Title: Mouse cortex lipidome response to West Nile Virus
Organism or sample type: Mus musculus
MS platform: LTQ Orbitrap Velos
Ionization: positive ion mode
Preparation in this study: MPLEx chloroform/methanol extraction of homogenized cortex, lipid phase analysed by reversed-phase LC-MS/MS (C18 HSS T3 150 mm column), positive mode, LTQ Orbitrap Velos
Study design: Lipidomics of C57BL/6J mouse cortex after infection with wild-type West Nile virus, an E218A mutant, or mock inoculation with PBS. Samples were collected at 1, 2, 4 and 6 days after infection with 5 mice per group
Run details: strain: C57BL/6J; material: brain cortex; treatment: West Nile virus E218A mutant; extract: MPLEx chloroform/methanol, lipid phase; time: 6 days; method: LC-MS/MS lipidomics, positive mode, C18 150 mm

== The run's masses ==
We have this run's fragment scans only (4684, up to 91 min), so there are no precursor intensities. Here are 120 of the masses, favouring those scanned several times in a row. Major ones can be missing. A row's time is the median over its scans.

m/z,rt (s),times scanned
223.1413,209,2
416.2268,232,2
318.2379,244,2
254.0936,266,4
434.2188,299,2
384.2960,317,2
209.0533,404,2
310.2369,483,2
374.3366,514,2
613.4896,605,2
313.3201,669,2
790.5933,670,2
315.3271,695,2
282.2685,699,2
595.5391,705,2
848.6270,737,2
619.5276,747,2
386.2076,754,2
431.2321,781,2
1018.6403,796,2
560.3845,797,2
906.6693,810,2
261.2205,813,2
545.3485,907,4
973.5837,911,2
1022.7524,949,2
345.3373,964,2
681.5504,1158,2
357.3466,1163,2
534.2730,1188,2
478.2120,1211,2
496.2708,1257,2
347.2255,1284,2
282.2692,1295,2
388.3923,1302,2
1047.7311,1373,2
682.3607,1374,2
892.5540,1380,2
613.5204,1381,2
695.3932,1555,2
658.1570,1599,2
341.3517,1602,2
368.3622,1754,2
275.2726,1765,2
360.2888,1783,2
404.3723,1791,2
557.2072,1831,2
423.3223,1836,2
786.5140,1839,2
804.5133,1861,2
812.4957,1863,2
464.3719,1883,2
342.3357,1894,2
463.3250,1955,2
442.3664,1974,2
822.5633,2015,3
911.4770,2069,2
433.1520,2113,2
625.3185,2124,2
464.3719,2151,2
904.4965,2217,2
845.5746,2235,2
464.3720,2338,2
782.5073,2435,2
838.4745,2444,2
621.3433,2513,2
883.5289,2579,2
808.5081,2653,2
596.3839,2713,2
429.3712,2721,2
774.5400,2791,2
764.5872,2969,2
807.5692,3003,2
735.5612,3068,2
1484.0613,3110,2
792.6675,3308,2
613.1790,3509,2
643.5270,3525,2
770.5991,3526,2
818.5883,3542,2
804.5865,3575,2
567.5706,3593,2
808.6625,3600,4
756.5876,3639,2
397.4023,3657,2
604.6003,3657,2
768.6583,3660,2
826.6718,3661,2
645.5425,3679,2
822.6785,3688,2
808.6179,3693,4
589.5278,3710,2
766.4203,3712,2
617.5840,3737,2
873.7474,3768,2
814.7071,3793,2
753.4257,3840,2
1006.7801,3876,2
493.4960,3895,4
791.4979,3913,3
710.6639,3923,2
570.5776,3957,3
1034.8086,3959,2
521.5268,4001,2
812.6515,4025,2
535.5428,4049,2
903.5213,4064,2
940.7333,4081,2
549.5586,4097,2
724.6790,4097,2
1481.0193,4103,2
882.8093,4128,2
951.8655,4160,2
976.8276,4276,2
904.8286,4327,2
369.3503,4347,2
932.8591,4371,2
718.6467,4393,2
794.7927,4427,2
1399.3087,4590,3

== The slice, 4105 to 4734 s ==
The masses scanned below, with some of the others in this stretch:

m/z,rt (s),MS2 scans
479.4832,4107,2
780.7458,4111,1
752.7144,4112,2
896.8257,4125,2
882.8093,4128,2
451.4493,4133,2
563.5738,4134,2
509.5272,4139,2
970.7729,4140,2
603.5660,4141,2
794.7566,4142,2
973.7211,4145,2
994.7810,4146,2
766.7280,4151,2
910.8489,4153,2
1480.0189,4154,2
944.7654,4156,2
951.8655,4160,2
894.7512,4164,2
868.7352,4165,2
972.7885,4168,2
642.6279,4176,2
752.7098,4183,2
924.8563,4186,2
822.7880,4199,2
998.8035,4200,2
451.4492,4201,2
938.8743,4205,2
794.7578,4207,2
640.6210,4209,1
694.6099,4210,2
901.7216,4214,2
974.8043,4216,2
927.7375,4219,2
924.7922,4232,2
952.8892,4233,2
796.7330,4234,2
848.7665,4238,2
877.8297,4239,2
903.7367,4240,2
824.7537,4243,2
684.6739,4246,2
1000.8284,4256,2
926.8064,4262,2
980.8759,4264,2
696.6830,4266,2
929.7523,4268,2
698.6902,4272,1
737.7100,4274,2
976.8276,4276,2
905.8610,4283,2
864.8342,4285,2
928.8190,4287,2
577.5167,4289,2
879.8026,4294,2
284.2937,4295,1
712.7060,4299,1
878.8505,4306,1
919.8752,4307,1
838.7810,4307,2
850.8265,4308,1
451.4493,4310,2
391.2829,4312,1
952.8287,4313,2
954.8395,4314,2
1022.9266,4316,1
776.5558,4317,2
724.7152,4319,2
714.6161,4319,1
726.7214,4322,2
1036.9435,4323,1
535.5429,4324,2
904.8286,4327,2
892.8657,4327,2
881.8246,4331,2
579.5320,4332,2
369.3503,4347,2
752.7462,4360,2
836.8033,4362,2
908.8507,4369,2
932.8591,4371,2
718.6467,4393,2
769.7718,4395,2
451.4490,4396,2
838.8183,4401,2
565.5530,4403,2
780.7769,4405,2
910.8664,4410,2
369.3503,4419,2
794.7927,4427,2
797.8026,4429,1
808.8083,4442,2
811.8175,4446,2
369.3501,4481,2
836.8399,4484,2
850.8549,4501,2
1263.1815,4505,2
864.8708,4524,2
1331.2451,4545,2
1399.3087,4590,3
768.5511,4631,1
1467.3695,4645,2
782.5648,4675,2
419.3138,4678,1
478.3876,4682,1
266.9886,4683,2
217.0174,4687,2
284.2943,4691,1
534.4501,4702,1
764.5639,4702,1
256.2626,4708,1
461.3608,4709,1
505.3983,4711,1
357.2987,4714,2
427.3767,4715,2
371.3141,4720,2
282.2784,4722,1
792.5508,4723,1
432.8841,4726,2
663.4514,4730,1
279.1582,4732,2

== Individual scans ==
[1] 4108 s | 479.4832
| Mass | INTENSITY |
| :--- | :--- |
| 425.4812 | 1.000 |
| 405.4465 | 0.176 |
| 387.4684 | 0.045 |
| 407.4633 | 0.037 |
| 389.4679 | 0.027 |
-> Ion formula probably C32H63O2+. This scan alone may not settle the call. Some main peaks are unassigned, so the spectrum may be mixed.

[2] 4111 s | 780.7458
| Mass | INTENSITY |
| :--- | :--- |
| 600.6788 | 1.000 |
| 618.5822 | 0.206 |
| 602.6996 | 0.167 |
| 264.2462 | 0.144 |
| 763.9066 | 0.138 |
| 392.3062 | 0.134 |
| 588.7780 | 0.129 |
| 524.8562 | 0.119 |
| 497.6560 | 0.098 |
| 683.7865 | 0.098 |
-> Ion formula probably C49H98NO5+. This scan alone may not settle the call.

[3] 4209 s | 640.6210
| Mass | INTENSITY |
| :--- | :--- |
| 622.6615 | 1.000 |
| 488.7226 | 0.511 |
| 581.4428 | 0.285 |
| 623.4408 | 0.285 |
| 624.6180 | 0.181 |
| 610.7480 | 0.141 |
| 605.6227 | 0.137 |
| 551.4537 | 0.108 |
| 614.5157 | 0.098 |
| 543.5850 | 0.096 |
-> Ion formula probably C40H82NO4+. Some main peaks are unassigned, so the spectrum may be mixed.

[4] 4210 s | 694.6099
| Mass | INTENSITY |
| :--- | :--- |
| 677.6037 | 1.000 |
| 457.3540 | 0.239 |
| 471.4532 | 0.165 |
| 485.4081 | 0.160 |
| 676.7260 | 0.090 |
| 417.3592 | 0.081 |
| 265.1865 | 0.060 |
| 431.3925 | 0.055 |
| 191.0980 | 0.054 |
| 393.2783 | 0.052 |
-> Composition C46H80NO3+; not identified further. This scan alone may not settle the call. Some main peaks are unassigned, so the spectrum may be mixed.

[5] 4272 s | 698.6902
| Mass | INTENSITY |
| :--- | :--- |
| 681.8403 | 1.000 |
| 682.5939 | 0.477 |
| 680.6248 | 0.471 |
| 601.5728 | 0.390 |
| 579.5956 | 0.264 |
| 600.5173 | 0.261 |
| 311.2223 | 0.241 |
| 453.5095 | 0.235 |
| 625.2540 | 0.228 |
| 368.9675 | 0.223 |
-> Ion formula probably C44H90NO4+. What was isolated is the M+2 isotope of that ion.

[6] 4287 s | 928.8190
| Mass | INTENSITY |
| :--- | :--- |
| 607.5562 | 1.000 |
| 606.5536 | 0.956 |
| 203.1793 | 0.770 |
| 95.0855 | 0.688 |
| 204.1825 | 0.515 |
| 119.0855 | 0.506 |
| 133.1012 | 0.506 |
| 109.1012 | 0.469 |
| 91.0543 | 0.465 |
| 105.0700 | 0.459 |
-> Ion formula probably C59H108NO6+. What was isolated is the M+2 isotope of that ion.

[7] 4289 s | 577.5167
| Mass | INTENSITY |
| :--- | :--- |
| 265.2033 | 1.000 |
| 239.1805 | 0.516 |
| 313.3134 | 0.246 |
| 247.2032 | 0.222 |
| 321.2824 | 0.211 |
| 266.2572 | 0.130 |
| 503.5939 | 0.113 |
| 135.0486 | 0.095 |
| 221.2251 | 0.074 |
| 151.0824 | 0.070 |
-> Composition C37H69O4+; not identified further. This scan alone may not settle the call.

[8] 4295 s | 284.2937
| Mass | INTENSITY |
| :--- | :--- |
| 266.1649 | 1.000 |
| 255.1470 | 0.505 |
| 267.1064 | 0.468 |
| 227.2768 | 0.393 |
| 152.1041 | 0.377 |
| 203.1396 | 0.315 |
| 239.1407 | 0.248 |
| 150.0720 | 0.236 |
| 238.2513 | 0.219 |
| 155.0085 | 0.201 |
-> Ion formula probably C18H38NO+. Some main peaks are unassigned, so the spectrum may be mixed.

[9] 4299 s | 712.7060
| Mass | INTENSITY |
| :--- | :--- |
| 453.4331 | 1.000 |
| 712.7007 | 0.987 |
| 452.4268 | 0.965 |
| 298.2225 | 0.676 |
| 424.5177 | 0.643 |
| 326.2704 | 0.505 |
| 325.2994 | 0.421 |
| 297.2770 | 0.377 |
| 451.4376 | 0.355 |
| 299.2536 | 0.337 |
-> Ion formula probably C45H92NO4+. What was isolated is the M+2 isotope of that ion.

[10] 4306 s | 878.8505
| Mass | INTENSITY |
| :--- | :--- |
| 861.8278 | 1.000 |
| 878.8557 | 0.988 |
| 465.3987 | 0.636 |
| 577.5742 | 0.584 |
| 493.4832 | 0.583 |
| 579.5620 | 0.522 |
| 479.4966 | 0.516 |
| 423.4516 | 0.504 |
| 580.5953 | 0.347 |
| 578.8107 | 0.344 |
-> Ion formula probably C56H112NO5+.

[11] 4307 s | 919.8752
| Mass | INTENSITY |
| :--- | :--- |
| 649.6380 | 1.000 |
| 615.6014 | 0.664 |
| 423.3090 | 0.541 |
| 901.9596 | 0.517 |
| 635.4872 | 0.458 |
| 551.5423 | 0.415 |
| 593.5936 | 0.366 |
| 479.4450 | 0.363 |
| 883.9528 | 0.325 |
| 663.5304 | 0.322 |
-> Ion formula probably C58H115N2O5+. This scan alone may not settle the call.

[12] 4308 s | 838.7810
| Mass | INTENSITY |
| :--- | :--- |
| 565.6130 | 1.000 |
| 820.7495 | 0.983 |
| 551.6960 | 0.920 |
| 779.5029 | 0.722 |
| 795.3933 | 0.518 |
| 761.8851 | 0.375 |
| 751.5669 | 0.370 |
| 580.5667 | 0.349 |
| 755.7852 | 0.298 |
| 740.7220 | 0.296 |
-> Ion formula probably C52H104NO6+.

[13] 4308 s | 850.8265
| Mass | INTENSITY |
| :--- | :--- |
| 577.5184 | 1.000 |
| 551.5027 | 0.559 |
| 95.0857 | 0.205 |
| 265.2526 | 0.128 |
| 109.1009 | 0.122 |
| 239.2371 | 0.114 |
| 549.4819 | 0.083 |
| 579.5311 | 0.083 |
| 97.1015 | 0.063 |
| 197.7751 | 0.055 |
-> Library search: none. Formula: undetermined. Small ions: 109.1009 C8H13+, 97.1015 C7H13+, 95.0857 C7H11+.

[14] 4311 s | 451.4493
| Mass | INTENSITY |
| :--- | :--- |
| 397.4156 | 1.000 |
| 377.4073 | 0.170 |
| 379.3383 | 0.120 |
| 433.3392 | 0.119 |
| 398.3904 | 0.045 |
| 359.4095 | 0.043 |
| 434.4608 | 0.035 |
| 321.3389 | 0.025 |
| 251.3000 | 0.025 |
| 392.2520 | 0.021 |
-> Ion formula probably C30H59O2+. This scan alone may not settle the call.

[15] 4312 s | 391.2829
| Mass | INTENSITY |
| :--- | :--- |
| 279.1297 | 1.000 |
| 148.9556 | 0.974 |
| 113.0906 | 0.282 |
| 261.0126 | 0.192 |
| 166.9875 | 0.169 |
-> Ion formula probably C24H39O4+. This scan alone may not settle the call. Some main peaks are unassigned, so the spectrum may be mixed.

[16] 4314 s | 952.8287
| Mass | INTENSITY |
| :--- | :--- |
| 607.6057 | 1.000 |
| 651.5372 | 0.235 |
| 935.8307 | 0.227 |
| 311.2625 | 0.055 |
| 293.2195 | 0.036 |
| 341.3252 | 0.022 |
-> Ion formula probably C61H110NO6+.
Peaks:
  m/z 607.6057 C43H77N+•
  m/z 651.5372 C43H71O4+
  m/z 935.8307 C61H109NO5+•

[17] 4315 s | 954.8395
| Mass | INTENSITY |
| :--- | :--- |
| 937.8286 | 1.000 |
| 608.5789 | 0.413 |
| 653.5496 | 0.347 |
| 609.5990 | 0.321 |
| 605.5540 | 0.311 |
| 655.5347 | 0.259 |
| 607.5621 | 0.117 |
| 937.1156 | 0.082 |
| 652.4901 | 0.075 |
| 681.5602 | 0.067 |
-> Composition C61H112NO6+; not identified further. Class: Glycerolipids. This scan alone may not settle the call.
Peaks:
  m/z 605.5540 C42H71NO+•
  m/z 608.5789 C42H74NO+
  m/z 609.5990 C43H77O+
  m/z 653.5496 C43H73O4+

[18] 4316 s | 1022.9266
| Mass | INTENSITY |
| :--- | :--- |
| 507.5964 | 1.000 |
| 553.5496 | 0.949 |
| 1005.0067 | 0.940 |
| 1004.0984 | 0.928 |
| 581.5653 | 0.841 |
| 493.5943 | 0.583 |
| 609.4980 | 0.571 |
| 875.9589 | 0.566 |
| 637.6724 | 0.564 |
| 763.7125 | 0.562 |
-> Ion formula probably C63H124NO8+. This scan alone may not settle the call.

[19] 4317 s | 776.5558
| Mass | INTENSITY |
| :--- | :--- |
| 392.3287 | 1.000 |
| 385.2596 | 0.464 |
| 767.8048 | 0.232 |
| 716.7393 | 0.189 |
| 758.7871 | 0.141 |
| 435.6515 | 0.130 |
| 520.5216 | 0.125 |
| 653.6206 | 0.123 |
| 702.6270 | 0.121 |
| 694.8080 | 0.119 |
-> Likely the lipid PE 40:5 (C45H80NO8P, [M+H-H2O]+).

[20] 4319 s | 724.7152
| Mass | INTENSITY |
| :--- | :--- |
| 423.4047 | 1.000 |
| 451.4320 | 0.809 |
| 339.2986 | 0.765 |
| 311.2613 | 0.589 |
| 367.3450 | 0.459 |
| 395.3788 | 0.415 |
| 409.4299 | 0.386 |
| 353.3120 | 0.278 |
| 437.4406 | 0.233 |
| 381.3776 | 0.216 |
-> Ion formula probably C46H94NO4+.

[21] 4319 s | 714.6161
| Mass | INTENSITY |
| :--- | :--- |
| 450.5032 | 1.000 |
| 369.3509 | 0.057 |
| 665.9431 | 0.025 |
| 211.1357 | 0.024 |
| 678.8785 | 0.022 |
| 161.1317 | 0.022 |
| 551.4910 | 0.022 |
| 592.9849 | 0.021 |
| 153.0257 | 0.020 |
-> Ion formula probably C49H80NO2+.
Peaks:
  m/z 369.3509 C27H45+
  m/z 450.5032 C31H64N+

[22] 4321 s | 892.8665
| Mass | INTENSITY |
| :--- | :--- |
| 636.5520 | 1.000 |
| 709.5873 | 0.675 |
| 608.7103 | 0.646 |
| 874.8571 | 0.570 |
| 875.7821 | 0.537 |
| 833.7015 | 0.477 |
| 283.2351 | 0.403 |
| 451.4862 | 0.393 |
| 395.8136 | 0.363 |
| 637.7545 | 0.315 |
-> Ion formula probably C57H114NO5+.

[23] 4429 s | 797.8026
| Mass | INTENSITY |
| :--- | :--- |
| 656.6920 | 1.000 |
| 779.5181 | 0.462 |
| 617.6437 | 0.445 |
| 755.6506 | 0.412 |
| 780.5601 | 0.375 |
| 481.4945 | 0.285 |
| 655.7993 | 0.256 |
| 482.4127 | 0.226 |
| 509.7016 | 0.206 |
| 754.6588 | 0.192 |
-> Ion formula probably C50H105N2O4+. Another ion of the same compound would help confirm this.

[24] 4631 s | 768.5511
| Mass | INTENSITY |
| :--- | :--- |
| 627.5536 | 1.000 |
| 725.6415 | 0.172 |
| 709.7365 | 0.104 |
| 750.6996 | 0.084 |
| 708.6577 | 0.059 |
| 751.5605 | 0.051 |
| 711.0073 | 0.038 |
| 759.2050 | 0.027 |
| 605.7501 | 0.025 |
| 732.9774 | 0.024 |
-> Ion formula probably C43H79NO8P+.

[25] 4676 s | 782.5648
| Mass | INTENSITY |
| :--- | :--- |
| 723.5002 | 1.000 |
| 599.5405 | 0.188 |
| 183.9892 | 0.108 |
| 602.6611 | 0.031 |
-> Ion formula probably C42H82NNaO8P+.

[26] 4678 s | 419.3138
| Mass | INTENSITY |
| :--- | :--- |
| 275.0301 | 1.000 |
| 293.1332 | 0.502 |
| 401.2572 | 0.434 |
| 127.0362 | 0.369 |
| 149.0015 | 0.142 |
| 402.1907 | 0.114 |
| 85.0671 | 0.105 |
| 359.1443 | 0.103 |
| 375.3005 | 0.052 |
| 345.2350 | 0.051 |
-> Ion formula probably C26H43O4+. Some main peaks are unassigned, so the spectrum may be mixed.

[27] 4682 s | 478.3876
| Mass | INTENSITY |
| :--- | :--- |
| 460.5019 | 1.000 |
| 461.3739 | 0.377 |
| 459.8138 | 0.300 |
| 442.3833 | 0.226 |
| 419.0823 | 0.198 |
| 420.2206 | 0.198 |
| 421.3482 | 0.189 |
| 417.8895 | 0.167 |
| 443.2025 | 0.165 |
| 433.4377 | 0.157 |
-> Ion formula probably C29H52NO4+. This scan alone may not settle the call. Some main peaks are unassigned, so the spectrum may be mixed.

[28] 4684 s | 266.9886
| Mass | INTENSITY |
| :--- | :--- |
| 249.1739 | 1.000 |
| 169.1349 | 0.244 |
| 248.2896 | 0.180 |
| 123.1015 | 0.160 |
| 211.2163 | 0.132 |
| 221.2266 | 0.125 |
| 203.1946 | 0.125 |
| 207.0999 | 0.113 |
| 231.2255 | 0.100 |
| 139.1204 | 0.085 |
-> Reads as inorganic or metal-containing ion. This scan alone may not settle the call.

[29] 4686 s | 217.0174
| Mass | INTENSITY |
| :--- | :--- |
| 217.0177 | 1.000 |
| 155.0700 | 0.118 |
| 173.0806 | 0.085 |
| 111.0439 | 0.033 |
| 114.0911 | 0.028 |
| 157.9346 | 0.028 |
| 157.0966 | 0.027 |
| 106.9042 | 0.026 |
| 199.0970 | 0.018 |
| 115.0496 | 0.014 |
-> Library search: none. Formula: undetermined. Small ions: 111.0439 C6H7O2+.

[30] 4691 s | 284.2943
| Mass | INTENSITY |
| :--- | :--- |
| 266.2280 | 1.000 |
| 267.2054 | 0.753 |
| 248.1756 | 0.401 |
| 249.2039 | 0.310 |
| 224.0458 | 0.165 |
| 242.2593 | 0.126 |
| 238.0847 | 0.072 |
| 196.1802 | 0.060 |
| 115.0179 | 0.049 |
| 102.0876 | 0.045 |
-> Ion formula probably C18H38NO+. Some main peaks are unassigned, so the spectrum may be mixed.

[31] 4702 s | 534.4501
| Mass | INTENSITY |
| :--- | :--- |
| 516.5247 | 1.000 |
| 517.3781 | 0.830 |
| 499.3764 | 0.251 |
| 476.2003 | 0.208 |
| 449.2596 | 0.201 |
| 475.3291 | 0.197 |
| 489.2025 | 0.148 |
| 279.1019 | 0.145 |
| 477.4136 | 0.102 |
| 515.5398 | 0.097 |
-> Ion formula probably C33H60NO4+. This scan alone may not settle the call. Some main peaks are unassigned, so the spectrum may be mixed.

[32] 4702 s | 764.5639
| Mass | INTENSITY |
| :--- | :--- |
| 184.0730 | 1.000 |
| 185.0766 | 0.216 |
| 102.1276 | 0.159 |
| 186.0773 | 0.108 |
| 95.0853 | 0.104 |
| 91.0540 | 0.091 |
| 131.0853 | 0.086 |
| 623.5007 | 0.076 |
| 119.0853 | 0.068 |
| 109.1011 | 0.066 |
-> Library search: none. Formula: undetermined. Small ions: 131.0853 C10H11+, 119.0853 C9H11+, 109.1011 C8H13+, 102.1276 C6H16N+, 95.0853 C7H11+, 91.0540 C7H7+.

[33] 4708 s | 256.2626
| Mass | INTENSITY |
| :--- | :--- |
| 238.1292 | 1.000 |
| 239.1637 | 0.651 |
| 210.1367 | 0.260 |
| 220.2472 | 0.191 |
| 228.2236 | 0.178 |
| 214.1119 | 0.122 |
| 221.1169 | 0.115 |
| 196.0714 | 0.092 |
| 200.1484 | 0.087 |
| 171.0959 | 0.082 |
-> Ion formula probably C16H34NO+. Some main peaks are unassigned, so the spectrum may be mixed.

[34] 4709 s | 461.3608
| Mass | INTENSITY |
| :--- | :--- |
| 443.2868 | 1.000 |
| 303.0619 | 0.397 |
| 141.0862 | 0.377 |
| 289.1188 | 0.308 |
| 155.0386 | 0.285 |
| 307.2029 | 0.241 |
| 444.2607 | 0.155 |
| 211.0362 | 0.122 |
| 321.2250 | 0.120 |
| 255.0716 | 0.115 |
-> Ion formula probably C29H49O4+. This scan alone may not settle the call. Some main peaks are unassigned, so the spectrum may be mixed.

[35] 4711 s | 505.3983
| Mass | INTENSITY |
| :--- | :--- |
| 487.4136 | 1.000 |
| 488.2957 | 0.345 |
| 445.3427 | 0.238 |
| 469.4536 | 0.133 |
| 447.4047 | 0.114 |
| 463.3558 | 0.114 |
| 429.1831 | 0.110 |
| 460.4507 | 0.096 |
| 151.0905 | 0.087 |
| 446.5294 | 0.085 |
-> Ion formula probably C30H53N2O4+. This scan alone may not settle the call. Some main peaks are unassigned, so the spectrum may be mixed.

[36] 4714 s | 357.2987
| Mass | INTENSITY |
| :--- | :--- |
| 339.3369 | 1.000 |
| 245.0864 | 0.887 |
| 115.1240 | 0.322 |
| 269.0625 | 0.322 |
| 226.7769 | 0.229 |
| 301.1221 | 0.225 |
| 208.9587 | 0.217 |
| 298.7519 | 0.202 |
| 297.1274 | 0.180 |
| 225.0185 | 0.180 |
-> Composition C21H41O4+; not identified further. This scan alone may not settle the call. Some main peaks are unassigned, so the spectrum may be mixed.

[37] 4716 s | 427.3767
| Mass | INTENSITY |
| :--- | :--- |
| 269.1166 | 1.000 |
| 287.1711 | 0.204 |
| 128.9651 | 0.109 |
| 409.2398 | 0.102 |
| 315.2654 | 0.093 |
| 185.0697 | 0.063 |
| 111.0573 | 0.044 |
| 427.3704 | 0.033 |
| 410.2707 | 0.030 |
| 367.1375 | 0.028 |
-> Composition C26H51O4+; not identified further. This scan alone may not settle the call. Some main peaks are unassigned, so the spectrum may be mixed.

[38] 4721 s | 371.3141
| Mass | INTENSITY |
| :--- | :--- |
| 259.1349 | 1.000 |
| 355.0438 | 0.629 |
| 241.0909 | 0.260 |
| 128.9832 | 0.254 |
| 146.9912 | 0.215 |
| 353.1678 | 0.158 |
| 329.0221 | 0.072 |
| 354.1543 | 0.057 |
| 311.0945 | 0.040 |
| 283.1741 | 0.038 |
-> Composition C22H43O4+; not identified further. This scan alone may not settle the call. Some main peaks are unassigned, so the spectrum may be mixed.

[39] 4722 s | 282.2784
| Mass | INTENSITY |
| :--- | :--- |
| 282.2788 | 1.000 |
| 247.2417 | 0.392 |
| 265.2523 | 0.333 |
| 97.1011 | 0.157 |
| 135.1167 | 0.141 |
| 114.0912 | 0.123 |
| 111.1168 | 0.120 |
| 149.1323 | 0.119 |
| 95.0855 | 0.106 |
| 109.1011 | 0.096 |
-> A weak lead: FA 18:1 amide, C18H35NO, [M+H]+.
Peaks:
  m/z 95.0855 C7H11+
  m/z 97.1011 C7H13+
  m/z 109.1011 C8H13+
  m/z 111.1168 C8H15+
  m/z 114.0912 C6H12NO+
  m/z 135.1167 C10H15+
  m/z 149.1323 C11H17+
  m/z 247.2417 C18H31+ loss of H2O + NH3
  m/z 265.2523 C18H33O+ loss of NH3
  m/z 282.2788 precursor

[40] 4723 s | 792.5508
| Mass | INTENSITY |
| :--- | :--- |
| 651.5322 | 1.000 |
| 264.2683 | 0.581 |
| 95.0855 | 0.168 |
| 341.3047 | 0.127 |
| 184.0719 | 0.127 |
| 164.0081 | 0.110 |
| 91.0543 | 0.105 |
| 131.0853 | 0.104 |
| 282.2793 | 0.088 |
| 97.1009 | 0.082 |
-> Composition C45H79NO8P+; not identified further.

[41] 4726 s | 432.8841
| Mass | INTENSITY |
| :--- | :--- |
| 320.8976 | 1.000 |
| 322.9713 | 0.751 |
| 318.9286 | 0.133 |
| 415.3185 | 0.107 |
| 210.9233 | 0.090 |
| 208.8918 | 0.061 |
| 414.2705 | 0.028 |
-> Reads as inorganic or metal-containing ion. This scan alone may not settle the call.

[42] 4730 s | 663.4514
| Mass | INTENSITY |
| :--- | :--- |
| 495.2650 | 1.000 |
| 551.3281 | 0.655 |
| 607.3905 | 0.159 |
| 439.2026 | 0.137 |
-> Likely Tris(2,4-di-tert-butylphenyl)phosphate, CC(C)(C)c1ccc(OP(=O)(Oc2ccc(C(C)(C)C)cc2C(C)(C)C)Oc2ccc(C(C)(C)C)cc2C(C)(C)C)c(C(C)(C)C)c1 (C42H63O4P, [M+H]+).
Ranked candidates for C42H63O4P [M+H]+:
  Tris(2,4-di-tert-butylphenyl)phosphate, CC(C)(C)c1ccc(OP(=O)(Oc2ccc(C(C)(C)C)cc2C(C)(C)C)Oc2ccc(C(C)(C)C)cc2C(C)(C)C)c(C(C)(C)C)c1 0.80
  tris(3,5-ditert-butylphenyl) phosphate, CC(C)(C)c1cc(OP(=O)(Oc2cc(C(C)(C)C)cc(C(C)(C)C)c2)Oc2cc(C(C)(C)C)cc(C(C)(C)C)c2)cc(C(C)(C)C)c1 0.04
  not listed 0.16
Peaks:
  m/z 439.2026 C26H32O4P+
  m/z 495.2650 C30H40O4P+
  m/z 551.3281 C34H48O4P+
  m/z 607.3905 C38H56O4P+ loss of C4H8

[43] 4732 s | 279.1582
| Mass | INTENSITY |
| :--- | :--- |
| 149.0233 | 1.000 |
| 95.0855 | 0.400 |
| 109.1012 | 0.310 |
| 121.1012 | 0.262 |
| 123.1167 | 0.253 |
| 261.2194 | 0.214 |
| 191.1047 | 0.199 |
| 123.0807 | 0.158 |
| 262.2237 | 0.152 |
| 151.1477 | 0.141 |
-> Ion C16H23O4+, likely [M+H]+ of C16H22O4; structure open.
Ranked candidates for C16H22O4 [M+H]+:
  Dibutyl phthalate, CCCCOC(=O)c1ccccc1C(=O)OCCCC 0.09
  Octyl hydrogen phthalate, CCCCCCCCOC(=O)c1ccccc1C(=O)O 0.03
  not listed 0.88
Peaks:
  m/z 95.0855 C7H11+
  m/z 109.1012 C8H13+
  m/z 121.1012 C9H13+
  m/z 123.0807 C8H11O+
  m/z 123.1167 C9H15+
  m/z 149.0233 C8H5O3+
  m/z 151.1477 C11H19+

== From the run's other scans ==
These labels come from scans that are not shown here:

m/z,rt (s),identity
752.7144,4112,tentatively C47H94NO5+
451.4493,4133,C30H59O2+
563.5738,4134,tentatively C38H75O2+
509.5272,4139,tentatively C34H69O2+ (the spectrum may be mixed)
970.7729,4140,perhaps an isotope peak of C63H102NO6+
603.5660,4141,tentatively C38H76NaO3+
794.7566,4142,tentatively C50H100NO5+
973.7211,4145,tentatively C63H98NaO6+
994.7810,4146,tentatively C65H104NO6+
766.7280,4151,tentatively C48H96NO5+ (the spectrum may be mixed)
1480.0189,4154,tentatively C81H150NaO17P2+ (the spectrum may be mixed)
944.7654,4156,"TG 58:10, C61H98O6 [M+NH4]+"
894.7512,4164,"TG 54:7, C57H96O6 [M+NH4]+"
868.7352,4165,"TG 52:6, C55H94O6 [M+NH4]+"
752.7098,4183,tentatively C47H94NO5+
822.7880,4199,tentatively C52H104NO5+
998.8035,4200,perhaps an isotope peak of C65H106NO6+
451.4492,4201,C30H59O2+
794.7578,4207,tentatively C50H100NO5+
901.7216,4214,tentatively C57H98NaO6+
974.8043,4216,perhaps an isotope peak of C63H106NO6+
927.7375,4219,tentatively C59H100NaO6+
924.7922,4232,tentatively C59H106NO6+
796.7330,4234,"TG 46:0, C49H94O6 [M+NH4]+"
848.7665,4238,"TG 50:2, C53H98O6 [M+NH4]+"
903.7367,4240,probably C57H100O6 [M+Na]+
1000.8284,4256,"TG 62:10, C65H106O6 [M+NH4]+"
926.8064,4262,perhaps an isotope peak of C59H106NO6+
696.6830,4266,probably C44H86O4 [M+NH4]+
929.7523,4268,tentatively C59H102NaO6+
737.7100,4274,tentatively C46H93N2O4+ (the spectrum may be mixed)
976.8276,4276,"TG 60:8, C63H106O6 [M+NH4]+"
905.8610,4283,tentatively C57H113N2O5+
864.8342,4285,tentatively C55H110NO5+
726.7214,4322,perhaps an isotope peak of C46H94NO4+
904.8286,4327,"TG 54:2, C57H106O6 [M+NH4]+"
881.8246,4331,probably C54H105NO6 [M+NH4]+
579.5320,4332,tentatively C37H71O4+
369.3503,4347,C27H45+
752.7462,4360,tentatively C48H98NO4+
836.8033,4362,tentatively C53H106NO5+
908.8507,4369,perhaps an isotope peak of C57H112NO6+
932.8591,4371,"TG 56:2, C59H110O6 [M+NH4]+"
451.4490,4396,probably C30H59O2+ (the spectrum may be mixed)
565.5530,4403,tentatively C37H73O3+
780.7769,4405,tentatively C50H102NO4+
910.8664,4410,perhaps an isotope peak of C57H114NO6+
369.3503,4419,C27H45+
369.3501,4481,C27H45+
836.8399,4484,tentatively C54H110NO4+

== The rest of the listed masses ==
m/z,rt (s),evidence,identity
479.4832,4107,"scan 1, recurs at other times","tentatively C32H63O2+ (the spectrum may be mixed) (perhaps background, or a peak's tail)"
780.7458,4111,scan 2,tentatively C49H98NO5+
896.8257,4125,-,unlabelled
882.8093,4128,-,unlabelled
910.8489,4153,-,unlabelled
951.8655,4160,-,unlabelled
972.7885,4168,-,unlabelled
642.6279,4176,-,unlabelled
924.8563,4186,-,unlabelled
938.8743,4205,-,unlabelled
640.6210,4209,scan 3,tentatively C40H82NO4+ (the spectrum may be mixed)
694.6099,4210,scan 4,probably C46H80NO3+ (the spectrum may be mixed)
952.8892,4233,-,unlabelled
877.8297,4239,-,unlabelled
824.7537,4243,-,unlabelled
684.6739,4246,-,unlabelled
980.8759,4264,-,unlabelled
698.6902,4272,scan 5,perhaps an isotope peak of C44H90NO4+
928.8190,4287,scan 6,perhaps an isotope peak of C59H108NO6+
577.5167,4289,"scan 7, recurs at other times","probably C37H69O4+ (perhaps background, or a peak's tail)"
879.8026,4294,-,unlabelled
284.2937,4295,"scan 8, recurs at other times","tentatively C18H38NO+ (the spectrum may be mixed) (perhaps background, or a peak's tail)"
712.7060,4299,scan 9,perhaps an isotope peak of C45H92NO4+
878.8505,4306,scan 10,tentatively C56H112NO5+
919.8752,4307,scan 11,tentatively C58H115N2O5+
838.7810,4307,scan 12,tentatively C52H104NO6+
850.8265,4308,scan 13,unlabelled
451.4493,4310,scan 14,tentatively C30H59O2+
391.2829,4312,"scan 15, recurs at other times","tentatively C24H39O4+ (the spectrum may be mixed) (perhaps background, or a peak's tail)"
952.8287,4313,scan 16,tentatively C61H110NO6+
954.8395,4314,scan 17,probably C61H112NO6+
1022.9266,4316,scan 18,tentatively C63H124NO8+
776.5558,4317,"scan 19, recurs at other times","likely PE 40:5, C45H80NO8P [M+H-H2O]+ (perhaps background, or a peak's tail)"
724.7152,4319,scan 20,tentatively C46H94NO4+
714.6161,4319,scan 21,tentatively C49H80NO2+
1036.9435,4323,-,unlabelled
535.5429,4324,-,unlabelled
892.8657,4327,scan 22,tentatively C57H114NO5+
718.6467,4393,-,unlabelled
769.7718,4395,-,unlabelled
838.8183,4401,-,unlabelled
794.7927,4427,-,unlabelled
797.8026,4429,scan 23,tentatively C50H105N2O4+
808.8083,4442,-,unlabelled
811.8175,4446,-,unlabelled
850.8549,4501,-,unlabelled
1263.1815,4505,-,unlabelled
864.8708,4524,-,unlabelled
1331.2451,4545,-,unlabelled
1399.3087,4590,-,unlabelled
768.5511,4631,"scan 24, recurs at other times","tentatively C43H79NO8P+ (perhaps background, or a peak's tail)"
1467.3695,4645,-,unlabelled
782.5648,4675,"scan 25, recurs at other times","tentatively C42H82NNaO8P+ (perhaps background, or a peak's tail)"
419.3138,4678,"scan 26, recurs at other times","tentatively C26H43O4+ (the spectrum may be mixed) (perhaps background, or a peak's tail)"
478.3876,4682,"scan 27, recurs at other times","tentatively C29H52NO4+ (the spectrum may be mixed) (perhaps background, or a peak's tail)"
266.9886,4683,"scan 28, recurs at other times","probably an inorganic or metal-containing ion (perhaps background, or a peak's tail)"
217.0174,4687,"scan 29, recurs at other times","unlabelled (perhaps background, or a peak's tail)"
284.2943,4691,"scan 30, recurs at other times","tentatively C18H38NO+ (the spectrum may be mixed) (perhaps background, or a peak's tail)"
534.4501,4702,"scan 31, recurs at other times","tentatively C33H60NO4+ (the spectrum may be mixed) (perhaps background, or a peak's tail)"
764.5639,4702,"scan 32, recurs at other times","unlabelled (perhaps background, or a peak's tail)"
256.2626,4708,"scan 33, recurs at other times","tentatively C16H34NO+ (the spectrum may be mixed) (perhaps background, or a peak's tail)"
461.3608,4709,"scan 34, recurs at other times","tentatively C29H49O4+ (the spectrum may be mixed) (perhaps background, or a peak's tail)"
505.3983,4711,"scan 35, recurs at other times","tentatively C30H53N2O4+ (the spectrum may be mixed) (perhaps background, or a peak's tail)"
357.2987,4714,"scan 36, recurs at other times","probably C21H41O4+ (the spectrum may be mixed) (perhaps background, or a peak's tail)"
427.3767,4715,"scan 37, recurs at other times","probably C26H51O4+ (the spectrum may be mixed) (perhaps background, or a peak's tail)"
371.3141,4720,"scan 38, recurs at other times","probably C22H43O4+ (the spectrum may be mixed) (perhaps background, or a peak's tail)"
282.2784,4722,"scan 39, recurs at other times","tentatively FA 18:1 amide, C18H35NO [M+H]+, usually a lab contaminant (perhaps background, or a peak's tail)"
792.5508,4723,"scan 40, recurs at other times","probably C45H79NO8P+ (perhaps background, or a peak's tail)"
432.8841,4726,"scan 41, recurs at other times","probably an inorganic or metal-containing ion (perhaps background, or a peak's tail)"
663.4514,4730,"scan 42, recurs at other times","likely Tris(2,4-di-tert-butylphenyl)phosphate, C42H63O4P [M+H]+, usually a lab contaminant (perhaps background, or a peak's tail)"
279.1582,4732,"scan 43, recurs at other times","probably C16H22O4 [M+H]+ (perhaps background, or a peak's tail)"